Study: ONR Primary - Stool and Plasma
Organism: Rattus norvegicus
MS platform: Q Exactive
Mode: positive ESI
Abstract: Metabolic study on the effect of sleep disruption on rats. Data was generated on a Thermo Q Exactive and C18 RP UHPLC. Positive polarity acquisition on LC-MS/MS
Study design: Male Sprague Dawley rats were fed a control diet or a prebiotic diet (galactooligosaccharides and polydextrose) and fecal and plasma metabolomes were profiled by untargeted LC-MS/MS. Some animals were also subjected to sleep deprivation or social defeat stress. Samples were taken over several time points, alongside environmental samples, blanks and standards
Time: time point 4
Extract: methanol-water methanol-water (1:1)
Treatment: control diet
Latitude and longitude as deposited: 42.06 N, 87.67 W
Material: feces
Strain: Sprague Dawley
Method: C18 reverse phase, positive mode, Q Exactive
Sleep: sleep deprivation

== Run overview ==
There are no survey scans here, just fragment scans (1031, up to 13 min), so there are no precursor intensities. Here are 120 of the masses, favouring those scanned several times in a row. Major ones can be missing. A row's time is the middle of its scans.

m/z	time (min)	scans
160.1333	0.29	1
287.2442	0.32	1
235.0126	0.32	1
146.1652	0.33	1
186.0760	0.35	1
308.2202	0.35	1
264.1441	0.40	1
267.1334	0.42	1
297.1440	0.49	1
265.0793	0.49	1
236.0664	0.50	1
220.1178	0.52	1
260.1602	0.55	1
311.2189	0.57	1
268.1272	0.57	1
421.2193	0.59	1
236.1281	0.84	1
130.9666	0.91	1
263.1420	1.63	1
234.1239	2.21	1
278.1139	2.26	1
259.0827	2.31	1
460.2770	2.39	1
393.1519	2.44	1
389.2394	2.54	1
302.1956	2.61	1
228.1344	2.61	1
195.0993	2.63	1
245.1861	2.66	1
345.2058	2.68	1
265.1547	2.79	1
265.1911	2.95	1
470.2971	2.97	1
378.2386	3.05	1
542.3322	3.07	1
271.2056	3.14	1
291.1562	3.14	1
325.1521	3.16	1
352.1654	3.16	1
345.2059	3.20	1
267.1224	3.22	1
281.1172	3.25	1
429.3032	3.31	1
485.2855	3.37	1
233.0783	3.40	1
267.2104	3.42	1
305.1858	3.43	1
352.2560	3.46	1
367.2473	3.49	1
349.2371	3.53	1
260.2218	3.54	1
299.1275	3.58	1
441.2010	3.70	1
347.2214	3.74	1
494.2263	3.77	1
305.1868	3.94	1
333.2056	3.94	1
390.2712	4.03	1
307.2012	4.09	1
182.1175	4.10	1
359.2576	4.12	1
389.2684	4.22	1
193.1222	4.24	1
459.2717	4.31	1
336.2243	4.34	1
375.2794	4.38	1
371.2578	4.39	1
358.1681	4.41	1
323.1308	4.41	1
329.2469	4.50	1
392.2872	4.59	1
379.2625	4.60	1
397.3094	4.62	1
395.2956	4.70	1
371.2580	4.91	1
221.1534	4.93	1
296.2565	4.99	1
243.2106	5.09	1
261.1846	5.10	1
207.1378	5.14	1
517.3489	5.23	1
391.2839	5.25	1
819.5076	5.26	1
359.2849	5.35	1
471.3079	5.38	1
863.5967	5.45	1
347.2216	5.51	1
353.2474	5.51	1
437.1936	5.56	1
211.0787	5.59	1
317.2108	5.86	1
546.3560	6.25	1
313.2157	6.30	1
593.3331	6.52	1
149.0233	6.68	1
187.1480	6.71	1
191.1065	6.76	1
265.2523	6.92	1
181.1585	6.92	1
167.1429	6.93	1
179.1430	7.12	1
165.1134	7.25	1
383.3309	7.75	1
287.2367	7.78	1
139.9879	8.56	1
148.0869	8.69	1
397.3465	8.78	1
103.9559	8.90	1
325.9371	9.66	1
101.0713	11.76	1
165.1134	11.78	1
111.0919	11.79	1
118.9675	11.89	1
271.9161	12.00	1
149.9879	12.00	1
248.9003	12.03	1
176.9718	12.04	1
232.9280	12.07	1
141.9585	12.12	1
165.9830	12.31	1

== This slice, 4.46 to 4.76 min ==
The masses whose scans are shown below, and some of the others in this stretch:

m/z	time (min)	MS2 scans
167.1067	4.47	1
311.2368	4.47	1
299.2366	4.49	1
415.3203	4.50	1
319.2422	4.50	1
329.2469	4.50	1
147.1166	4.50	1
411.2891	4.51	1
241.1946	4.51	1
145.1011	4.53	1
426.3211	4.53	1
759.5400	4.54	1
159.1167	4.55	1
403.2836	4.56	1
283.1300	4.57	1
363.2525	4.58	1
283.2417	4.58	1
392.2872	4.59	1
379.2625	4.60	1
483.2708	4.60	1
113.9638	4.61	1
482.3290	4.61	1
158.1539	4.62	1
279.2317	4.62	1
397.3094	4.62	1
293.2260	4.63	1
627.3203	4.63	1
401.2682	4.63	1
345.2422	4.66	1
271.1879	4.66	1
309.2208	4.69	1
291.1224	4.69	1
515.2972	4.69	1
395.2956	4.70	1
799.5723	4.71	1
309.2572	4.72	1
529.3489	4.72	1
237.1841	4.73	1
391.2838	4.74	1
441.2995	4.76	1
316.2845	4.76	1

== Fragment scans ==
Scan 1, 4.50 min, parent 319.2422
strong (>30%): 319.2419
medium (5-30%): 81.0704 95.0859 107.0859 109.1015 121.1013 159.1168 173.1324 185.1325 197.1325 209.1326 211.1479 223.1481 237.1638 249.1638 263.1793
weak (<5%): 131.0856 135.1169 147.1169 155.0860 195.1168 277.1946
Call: Ion formula probably C24H31+. Confidence 0.77.
Peak assignments: m/z 81.0704 C6H9+; m/z 95.0859 C7H11+; m/z 107.0859 C8H11+; m/z 109.1015 C8H13+; m/z 121.1013 C9H13+; m/z 131.0856 C10H11+; m/z 135.1169 C10H15+; m/z 147.1169 C11H15+; m/z 155.0860 C12H11+; m/z 159.1168 C12H15+; m/z 173.1324 C13H17+; m/z 185.1325 C14H17+; m/z 195.1168 C15H15+; m/z 197.1325 C15H17+; m/z 209.1326 C16H17+; m/z 211.1479 C16H19+; m/z 223.1481 C17H19+; m/z 237.1638 C18H21+; m/z 249.1638 C19H21+; m/z 263.1793 C20H23+; m/z 277.1946 C21H25+; m/z 319.2419 precursor

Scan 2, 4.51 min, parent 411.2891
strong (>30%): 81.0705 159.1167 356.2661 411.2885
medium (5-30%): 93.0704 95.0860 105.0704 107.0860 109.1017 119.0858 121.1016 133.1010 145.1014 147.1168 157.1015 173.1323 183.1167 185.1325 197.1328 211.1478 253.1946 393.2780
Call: Ion formula C27H39O3+; adduct and structure open. Confidence 1.00.
Peak assignments: m/z 81.0705 C6H9+; m/z 93.0704 C7H9+; m/z 95.0860 C7H11+; m/z 105.0704 C8H9+; m/z 107.0860 C8H11+; m/z 109.1017 C8H13+; m/z 119.0858 C9H11+; m/z 121.1016 C9H13+; m/z 133.1010 C10H13+; m/z 145.1014 C11H13+; m/z 147.1168 C11H15+; m/z 157.1015 C12H13+; m/z 159.1167 C12H15+; m/z 173.1323 C13H17+; m/z 183.1167 C14H15+; m/z 185.1325 C14H17+; m/z 197.1328 C15H17+; m/z 211.1478 C16H19+; m/z 253.1946 C19H25+; m/z 393.2780 C27H37O2+; m/z 411.2885 precursor

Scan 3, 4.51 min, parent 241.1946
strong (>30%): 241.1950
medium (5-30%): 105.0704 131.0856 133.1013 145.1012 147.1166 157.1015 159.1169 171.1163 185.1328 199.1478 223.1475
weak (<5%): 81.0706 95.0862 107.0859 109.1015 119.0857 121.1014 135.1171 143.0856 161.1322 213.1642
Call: Ion C18H25+, likely [M+H-2H2O]+ of C18H28O2; structure open. Confidence 0.81.
Chance of each structure: 19 norandrosterone, CC12CCC3C4CCC(O)CC4CCC3C1CCC2=O as [M+H-2H2O]+, p=21%; CC1=C2CCC3C4=C(CCC3C2CC1)CC(O)CC4 as [M+H-H2O]+, p=8%; CC12CCC3C4=C(CCCC4)CCC3C1CCC2=O as [M+H-H2O]+, p=3%; something else, p=68%
Peak assignments: m/z 81.0706 C6H9+; m/z 95.0862 C7H11+; m/z 105.0704 C8H9+; m/z 107.0859 C8H11+; m/z 109.1015 C8H13+; m/z 119.0857 C9H11+; m/z 121.1014 C9H13+; m/z 131.0856 C10H11+; m/z 133.1013 C10H13+; m/z 135.1171 C10H15+; m/z 143.0856 C11H11+; m/z 145.1012 C11H13+; m/z 147.1166 C11H15+; m/z 157.1015 C12H13+; m/z 159.1169 C12H15+; m/z 161.1322 C12H17+; m/z 171.1163 C13H15+; m/z 185.1328 C14H17+; m/z 199.1478 C15H19+; m/z 213.1642 C16H21+; m/z 241.1950 precursor

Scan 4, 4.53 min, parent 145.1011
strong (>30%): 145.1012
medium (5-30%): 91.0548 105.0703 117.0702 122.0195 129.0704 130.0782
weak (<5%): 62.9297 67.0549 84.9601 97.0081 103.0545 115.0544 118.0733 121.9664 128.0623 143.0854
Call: Ion formula C11H13+; adduct and structure open. Confidence 1.00.
Chance of each structure for C11H14O [M+H-H2O]+: 4-methyl-1,2,3,4-tetrahydronaphthalen-1-ol, CC1CCC(O)c2ccccc21, p=4%; 1-methyl-3,4-dihydro-2H-naphthalen-1-ol, CC1(O)CCCc2ccccc21, p=4%; 2,2-dimethyl-1,3-dihydroinden-1-ol, CC1(C)Cc2ccccc2C1O, p=3%; something else, p=89%
Peak assignments: m/z 67.0549 C5H7+; m/z 91.0548 C7H7+; m/z 103.0545 C8H7+; m/z 105.0703 C8H9+; m/z 115.0544 C9H7+; m/z 117.0702 C9H9+; m/z 129.0704 C10H9+; m/z 130.0782 C10H10+•; m/z 145.1012 precursor

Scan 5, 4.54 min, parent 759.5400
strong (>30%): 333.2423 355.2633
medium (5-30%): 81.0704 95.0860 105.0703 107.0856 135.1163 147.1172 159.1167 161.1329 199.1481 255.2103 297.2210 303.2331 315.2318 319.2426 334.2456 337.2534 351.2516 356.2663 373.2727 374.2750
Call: Low-mass fragments fit 161.1329 C12H17+, 159.1167 C12H15+, 147.1172 C11H15+, 107.0856 C8H11+, 105.0703 C8H9+, 95.0860 C7H11+, 81.0704 C6H9+. No confident formula. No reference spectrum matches.

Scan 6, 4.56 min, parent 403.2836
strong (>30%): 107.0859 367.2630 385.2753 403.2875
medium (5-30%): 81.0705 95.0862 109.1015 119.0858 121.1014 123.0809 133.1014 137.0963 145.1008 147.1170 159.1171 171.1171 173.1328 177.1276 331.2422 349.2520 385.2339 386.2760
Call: Level 3: related to the [M+H]+ ion of a known compound, CC(CCC(=O)O)C1CCC2C3C(=O)CC4CC(=O)CCC4(C)C3CCC12C, with +CH2 (+14.0157 Da). That gives C25H38O4 ([M+H]+). The scaffold is a hypothesis.
Peak assignments: m/z 81.0705 C6H9+; m/z 95.0862 C7H11+; m/z 107.0859 C8H11+; m/z 109.1015 C8H13+; m/z 119.0858 C9H11+; m/z 121.1014 C9H13+; m/z 123.0809 C8H11O+; m/z 133.1014 C10H13+; m/z 137.0963 C9H13O+; m/z 145.1008 C11H13+; m/z 147.1170 C11H15+; m/z 159.1171 C12H15+; m/z 171.1171 C13H15+; m/z 173.1328 C13H17+; m/z 177.1276 C12H17O+; m/z 331.2422 C25H31+; m/z 349.2520 C25H33O+; m/z 367.2630 C25H35O2+; m/z 385.2753 C25H37O3+; m/z 403.2875 precursor

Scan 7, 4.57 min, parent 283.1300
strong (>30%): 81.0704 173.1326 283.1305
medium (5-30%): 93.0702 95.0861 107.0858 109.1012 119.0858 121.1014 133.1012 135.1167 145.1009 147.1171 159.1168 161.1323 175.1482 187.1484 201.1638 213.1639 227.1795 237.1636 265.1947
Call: Ion formula probably C16H20NaO3+. This ion alone may not settle the call. Confidence 0.67.
Peak assignments: m/z 81.0704 C6H9+; m/z 93.0702 C7H9+; m/z 95.0861 C7H11+; m/z 107.0858 C8H11+; m/z 109.1012 C8H13+; m/z 119.0858 C9H11+; m/z 121.1014 C9H13+; m/z 133.1012 C10H13+; m/z 135.1167 C10H15+; m/z 145.1009 C11H13+; m/z 147.1171 C11H15+; m/z 159.1168 C12H15+; m/z 161.1323 C12H17+; m/z 173.1326 C13H17+; m/z 175.1482 C13H19+; m/z 187.1484 C14H19+; m/z 283.1305 precursor

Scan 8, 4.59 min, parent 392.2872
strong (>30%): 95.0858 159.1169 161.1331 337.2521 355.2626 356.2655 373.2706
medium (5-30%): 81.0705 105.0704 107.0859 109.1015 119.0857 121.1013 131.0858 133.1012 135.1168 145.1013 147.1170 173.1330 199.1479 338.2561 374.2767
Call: Ion C24H39O4+, likely [M+H]+ of C24H38O4; structure open. Confidence 0.76. Class: Steroids and steroid derivatives. The selected precursor is its M+1 isotope peak.

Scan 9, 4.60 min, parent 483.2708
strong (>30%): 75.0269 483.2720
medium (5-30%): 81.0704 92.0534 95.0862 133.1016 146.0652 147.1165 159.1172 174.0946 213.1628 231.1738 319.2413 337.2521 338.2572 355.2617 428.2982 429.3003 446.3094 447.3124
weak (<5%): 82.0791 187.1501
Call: Low-mass fragments fit 159.1172 C12H15+, 147.1165 C11H15+, 133.1016 C10H13+, 95.0862 C7H11+, 81.0704 C6H9+. No confident formula. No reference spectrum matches.

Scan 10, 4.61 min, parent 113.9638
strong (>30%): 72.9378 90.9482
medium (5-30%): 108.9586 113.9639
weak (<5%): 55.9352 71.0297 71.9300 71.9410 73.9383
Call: Reads as iron adduct ion (FeC2H4NO+). Confidence 0.97.

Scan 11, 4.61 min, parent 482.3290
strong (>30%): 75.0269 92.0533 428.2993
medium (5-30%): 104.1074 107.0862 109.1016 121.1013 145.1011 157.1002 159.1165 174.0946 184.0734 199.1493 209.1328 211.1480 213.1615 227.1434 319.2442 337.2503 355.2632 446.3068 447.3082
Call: Tentatively CSCCNC(=O)CCC(C)C1CCC2C3C(O)CC4CC(O)CCC4(C)C3CC(O)C12C or a related isomer (C27H47NO4S, [M+H]+). Confidence 0.52. Class: Steroids and steroid derivatives.
Chance of each structure for C27H47NO4S [M+H]+: CSCCNC(=O)CCC(C)C1CCC2C3C(O)CC4CC(O)CCC4(C)C3CC(O)C12C, p=36%; CSCCNC(=O)CCC(C)C1CCC2C3C(O)C(O)C4CC(O)CCC4(C)C3CCC12C, p=14%; CSCCNC(=O)CCC(C)C1C(O)CC2C3C(O)CC4CC(O)CCC4(C)C3CCC21C (in silico), p=3%; something else, p=47%
Peak assignments: m/z 75.0269 C3H7S+; m/z 92.0533 C3H10NS+; m/z 104.1074 C5H14NO+; m/z 107.0862 C8H11+; m/z 109.1016 C8H13+; m/z 121.1013 C9H13+; m/z 145.1011 C11H13+; m/z 159.1165 C12H15+; m/z 174.0946 C8H16NOS+; m/z 209.1328 C16H17+; m/z 211.1480 C16H19+; m/z 227.1434 C16H19O+; m/z 355.2632 C24H35O2+; m/z 428.2993 C27H42NOS+

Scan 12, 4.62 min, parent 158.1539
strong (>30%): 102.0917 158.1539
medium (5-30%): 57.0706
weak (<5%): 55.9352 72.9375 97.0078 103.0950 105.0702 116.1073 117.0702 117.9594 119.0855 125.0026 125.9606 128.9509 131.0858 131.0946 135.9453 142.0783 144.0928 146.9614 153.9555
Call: Ion C9H20NO+, likely [M+H]+ of C9H19NO; structure open. This scan alone may not settle the call. Confidence 0.79.
Peak assignments: m/z 57.0706 C4H9+; m/z 102.0917 C5H12NO+; m/z 158.1539 precursor

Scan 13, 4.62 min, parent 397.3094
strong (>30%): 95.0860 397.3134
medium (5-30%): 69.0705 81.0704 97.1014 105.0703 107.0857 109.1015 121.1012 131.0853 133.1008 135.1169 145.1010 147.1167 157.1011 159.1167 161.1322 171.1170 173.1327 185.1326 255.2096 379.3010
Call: Low-mass fragments fit 173.1327 C13H17+, 171.1170 C13H15+, 161.1322 C12H17+, 159.1167 C12H15+, 157.1011 C12H13+, 147.1167 C11H15+, 145.1010 C11H13+, 135.1169 C10H15+, 133.1008 C10H13+, 131.0853 C10H11+, 121.1012 C9H13+, 109.1015 C8H13+, 107.0857 C8H11+, 105.0703 C8H9+, 97.1014 C7H13+, 95.0860 C7H11+, 81.0704 C6H9+. No confident formula. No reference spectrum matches.

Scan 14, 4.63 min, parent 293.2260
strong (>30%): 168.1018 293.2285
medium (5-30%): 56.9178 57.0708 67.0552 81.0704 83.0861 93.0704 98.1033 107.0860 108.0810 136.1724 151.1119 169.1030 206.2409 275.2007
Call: Low-mass fragments fit 107.0860 C8H11+, 93.0704 C7H9+, 83.0861 C6H11+, 81.0704 C6H9+. No confident formula. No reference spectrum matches.

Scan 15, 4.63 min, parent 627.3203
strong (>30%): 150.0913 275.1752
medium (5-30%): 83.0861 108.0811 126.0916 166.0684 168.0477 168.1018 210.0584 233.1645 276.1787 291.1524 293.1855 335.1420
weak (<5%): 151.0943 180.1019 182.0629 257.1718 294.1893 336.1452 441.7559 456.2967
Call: Ion formula probably C33H47N4O6S+. Confidence 0.81.
Peak assignments: m/z 83.0861 C6H11+; m/z 108.0811 C7H10N+; m/z 126.0916 C7H12NO+; m/z 150.0913 C9H12NO+; m/z 166.0684 C9H12NS+; m/z 168.0477 C8H10NOS+; m/z 168.1018 C9H14NO2+; m/z 180.1019 C10H14NO2+; m/z 210.0584 C10H12NO2S+; m/z 233.1645 C14H21N2O+; m/z 275.1752 C16H23N2O2+; m/z 291.1524 C16H23N2OS+; m/z 293.1855 C16H25N2O3+

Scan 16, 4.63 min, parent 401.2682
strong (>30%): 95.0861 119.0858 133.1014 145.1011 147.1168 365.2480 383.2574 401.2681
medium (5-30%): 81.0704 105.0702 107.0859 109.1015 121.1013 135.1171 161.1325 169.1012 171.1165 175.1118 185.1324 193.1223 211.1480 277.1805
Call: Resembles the [M+H-H2O]+ spectrum of a known compound (CC(CCC(=O)O)C1CCC2C3C(=O)CC4CC(=O)CCC4(C)C3CCC12C, m/z 371.2581); the precursor differs by +CH2O. That gives C25H37O4+. The scaffold is a hypothesis.
Peak assignments: m/z 105.0702 C8H9+; m/z 107.0859 C8H11+; m/z 109.1015 C8H13+; m/z 119.0858 C9H11+; m/z 121.1013 C9H13+; m/z 133.1014 C10H13+; m/z 135.1171 C10H15+; m/z 145.1011 C11H13+; m/z 147.1168 C11H15+; m/z 161.1325 C12H17+; m/z 171.1165 C13H15+; m/z 175.1118 C12H15O+; m/z 185.1324 C14H17+; m/z 193.1223 C12H17O2+; m/z 211.1480 C16H19+; m/z 365.2480 C25H33O2+; m/z 383.2574 C25H35O3+; m/z 401.2681 precursor

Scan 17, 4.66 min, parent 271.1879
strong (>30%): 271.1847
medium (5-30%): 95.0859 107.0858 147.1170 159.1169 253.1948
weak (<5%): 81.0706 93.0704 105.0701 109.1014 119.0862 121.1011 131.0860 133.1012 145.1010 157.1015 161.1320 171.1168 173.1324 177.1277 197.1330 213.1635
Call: No confident formula. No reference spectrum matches.

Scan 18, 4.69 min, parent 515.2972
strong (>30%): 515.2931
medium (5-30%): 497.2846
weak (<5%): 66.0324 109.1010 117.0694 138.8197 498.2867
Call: Low-mass fragments fit 109.1010 C8H13+. Tentative formulas, best first: C25H43N2O9+, score 0.20. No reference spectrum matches.

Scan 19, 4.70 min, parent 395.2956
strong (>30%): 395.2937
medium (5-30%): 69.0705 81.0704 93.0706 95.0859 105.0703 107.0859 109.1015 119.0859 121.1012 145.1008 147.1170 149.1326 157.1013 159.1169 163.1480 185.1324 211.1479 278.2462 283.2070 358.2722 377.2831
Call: Ion formula probably C27H39O2+. This ion alone may not settle the call. Confidence 0.51.
Peak assignments: m/z 69.0705 C5H9+; m/z 81.0704 C6H9+; m/z 93.0706 C7H9+; m/z 95.0859 C7H11+; m/z 105.0703 C8H9+; m/z 107.0859 C8H11+; m/z 109.1015 C8H13+; m/z 119.0859 C9H11+; m/z 121.1012 C9H13+; m/z 145.1008 C11H13+; m/z 147.1170 C11H15+; m/z 149.1326 C11H17+; m/z 157.1013 C12H13+; m/z 159.1169 C12H15+; m/z 163.1480 C12H19+; m/z 185.1324 C14H17+; m/z 211.1479 C16H19+; m/z 377.2831 C27H37O+; m/z 395.2937 precursor

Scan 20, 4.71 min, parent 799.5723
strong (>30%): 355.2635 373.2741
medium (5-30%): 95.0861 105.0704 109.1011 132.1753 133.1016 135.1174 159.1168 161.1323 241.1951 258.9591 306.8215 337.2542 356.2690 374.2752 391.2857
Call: Low-mass fragments fit 161.1323 C12H17+, 159.1168 C12H15+, 135.1174 C10H15+, 133.1016 C10H13+, 109.1011 C8H13+, 105.0704 C8H9+, 95.0861 C7H11+. No confident formula. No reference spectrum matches.

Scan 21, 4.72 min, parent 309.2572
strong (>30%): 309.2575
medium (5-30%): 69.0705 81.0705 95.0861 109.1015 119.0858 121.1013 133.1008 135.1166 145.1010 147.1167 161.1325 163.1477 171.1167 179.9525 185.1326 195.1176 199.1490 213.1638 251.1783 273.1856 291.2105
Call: Ion formula probably C23H33+. Confidence 0.61.
Chance of each structure for C23H32 [M+H]+: C=C1C=C2C(=C)CC3C4CC=C(CC)C4(C)CCC3C2(C)CC1, p=13%; C=C1C=C2CCC3C(CCC4(C)C(=CC)C(=C)CC34)C2(C)CC1, p=7%; something else, p=80%
Peak assignments: m/z 69.0705 C5H9+; m/z 81.0705 C6H9+; m/z 95.0861 C7H11+; m/z 109.1015 C8H13+; m/z 119.0858 C9H11+; m/z 121.1013 C9H13+; m/z 133.1008 C10H13+; m/z 135.1166 C10H15+; m/z 145.1010 C11H13+; m/z 147.1167 C11H15+; m/z 161.1325 C12H17+; m/z 163.1477 C12H19+; m/z 171.1167 C13H15+; m/z 185.1326 C14H17+; m/z 195.1176 C15H15+; m/z 199.1490 C15H19+; m/z 213.1638 C16H21+; m/z 309.2575 precursor

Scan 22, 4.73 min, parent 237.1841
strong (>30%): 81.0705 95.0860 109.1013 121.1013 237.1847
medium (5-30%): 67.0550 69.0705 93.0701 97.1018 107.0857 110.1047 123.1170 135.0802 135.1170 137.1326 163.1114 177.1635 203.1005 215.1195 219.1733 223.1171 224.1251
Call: Ion C15H25O2+, likely [M+H]+ of C15H24O2; structure open. Confidence 0.74.
Chance of each structure for C15H24O2 [M+H]+: farnesoic acid, CC(C)=CCCC(C)=CCCC(C)=CC(=O)O, p=10%; CC1=C(CC2CC(=O)OC2C)C(C)(C)CCC1, p=3%; 3,5,6,10-tetramethylundeca-2,4,9-trienoic acid, CC(C)=CCCC(C)C(C)=CC(C)=CC(=O)O, p=3%; something else, p=84%
Peak assignments: m/z 67.0550 C5H7+; m/z 69.0705 C5H9+; m/z 81.0705 C6H9+; m/z 93.0701 C7H9+; m/z 95.0860 C7H11+; m/z 97.1018 C7H13+; m/z 107.0857 C8H11+; m/z 109.1013 C8H13+; m/z 121.1013 C9H13+; m/z 123.1170 C9H15+; m/z 135.0802 C9H11O+; m/z 135.1170 C10H15+; m/z 137.1326 C10H17+; m/z 163.1114 C11H15O+; m/z 177.1635 C13H21+; m/z 237.1847 precursor

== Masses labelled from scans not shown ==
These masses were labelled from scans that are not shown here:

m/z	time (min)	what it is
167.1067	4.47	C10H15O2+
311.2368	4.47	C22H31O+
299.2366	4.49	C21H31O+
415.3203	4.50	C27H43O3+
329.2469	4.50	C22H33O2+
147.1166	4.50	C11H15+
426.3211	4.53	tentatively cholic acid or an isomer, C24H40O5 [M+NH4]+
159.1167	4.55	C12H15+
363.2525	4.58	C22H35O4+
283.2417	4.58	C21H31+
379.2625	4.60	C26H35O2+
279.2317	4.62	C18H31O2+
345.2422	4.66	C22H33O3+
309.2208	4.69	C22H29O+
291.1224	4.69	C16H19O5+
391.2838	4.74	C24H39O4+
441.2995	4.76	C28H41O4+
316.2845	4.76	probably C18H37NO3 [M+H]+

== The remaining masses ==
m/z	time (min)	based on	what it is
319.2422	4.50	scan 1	tentatively C24H31+
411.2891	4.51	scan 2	C27H39O3+
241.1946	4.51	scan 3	probably C18H28O2 [M+H-2H2O]+
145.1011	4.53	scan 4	C11H13+
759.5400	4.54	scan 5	no label
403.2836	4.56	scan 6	probably C25H38O4 [M+H]+
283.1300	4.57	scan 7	tentatively C16H20NaO3+
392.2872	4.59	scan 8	perhaps an isotope peak of C24H39O4+
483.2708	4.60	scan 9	no label
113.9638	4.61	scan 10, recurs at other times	probably an iron adduct ion (perhaps background, or a peak's tail)
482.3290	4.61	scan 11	tentatively CSCCNC(=O)CCC(C)C1CCC2C3C(O)CC4CC(O)CCC4(C)C3CC(O)C12C or an isomer, C27H47NO4S [M+H]+
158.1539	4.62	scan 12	probably C9H19NO [M+H]+
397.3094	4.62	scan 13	no label
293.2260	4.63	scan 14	no label
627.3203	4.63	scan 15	tentatively C33H47N4O6S+
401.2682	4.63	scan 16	C25H37O4+
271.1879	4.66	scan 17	no label
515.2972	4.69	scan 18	no label
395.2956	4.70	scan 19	tentatively C27H39O2+
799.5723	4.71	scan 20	no label
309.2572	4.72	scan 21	tentatively C23H33+
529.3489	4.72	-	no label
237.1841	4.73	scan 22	probably C15H24O2 [M+H]+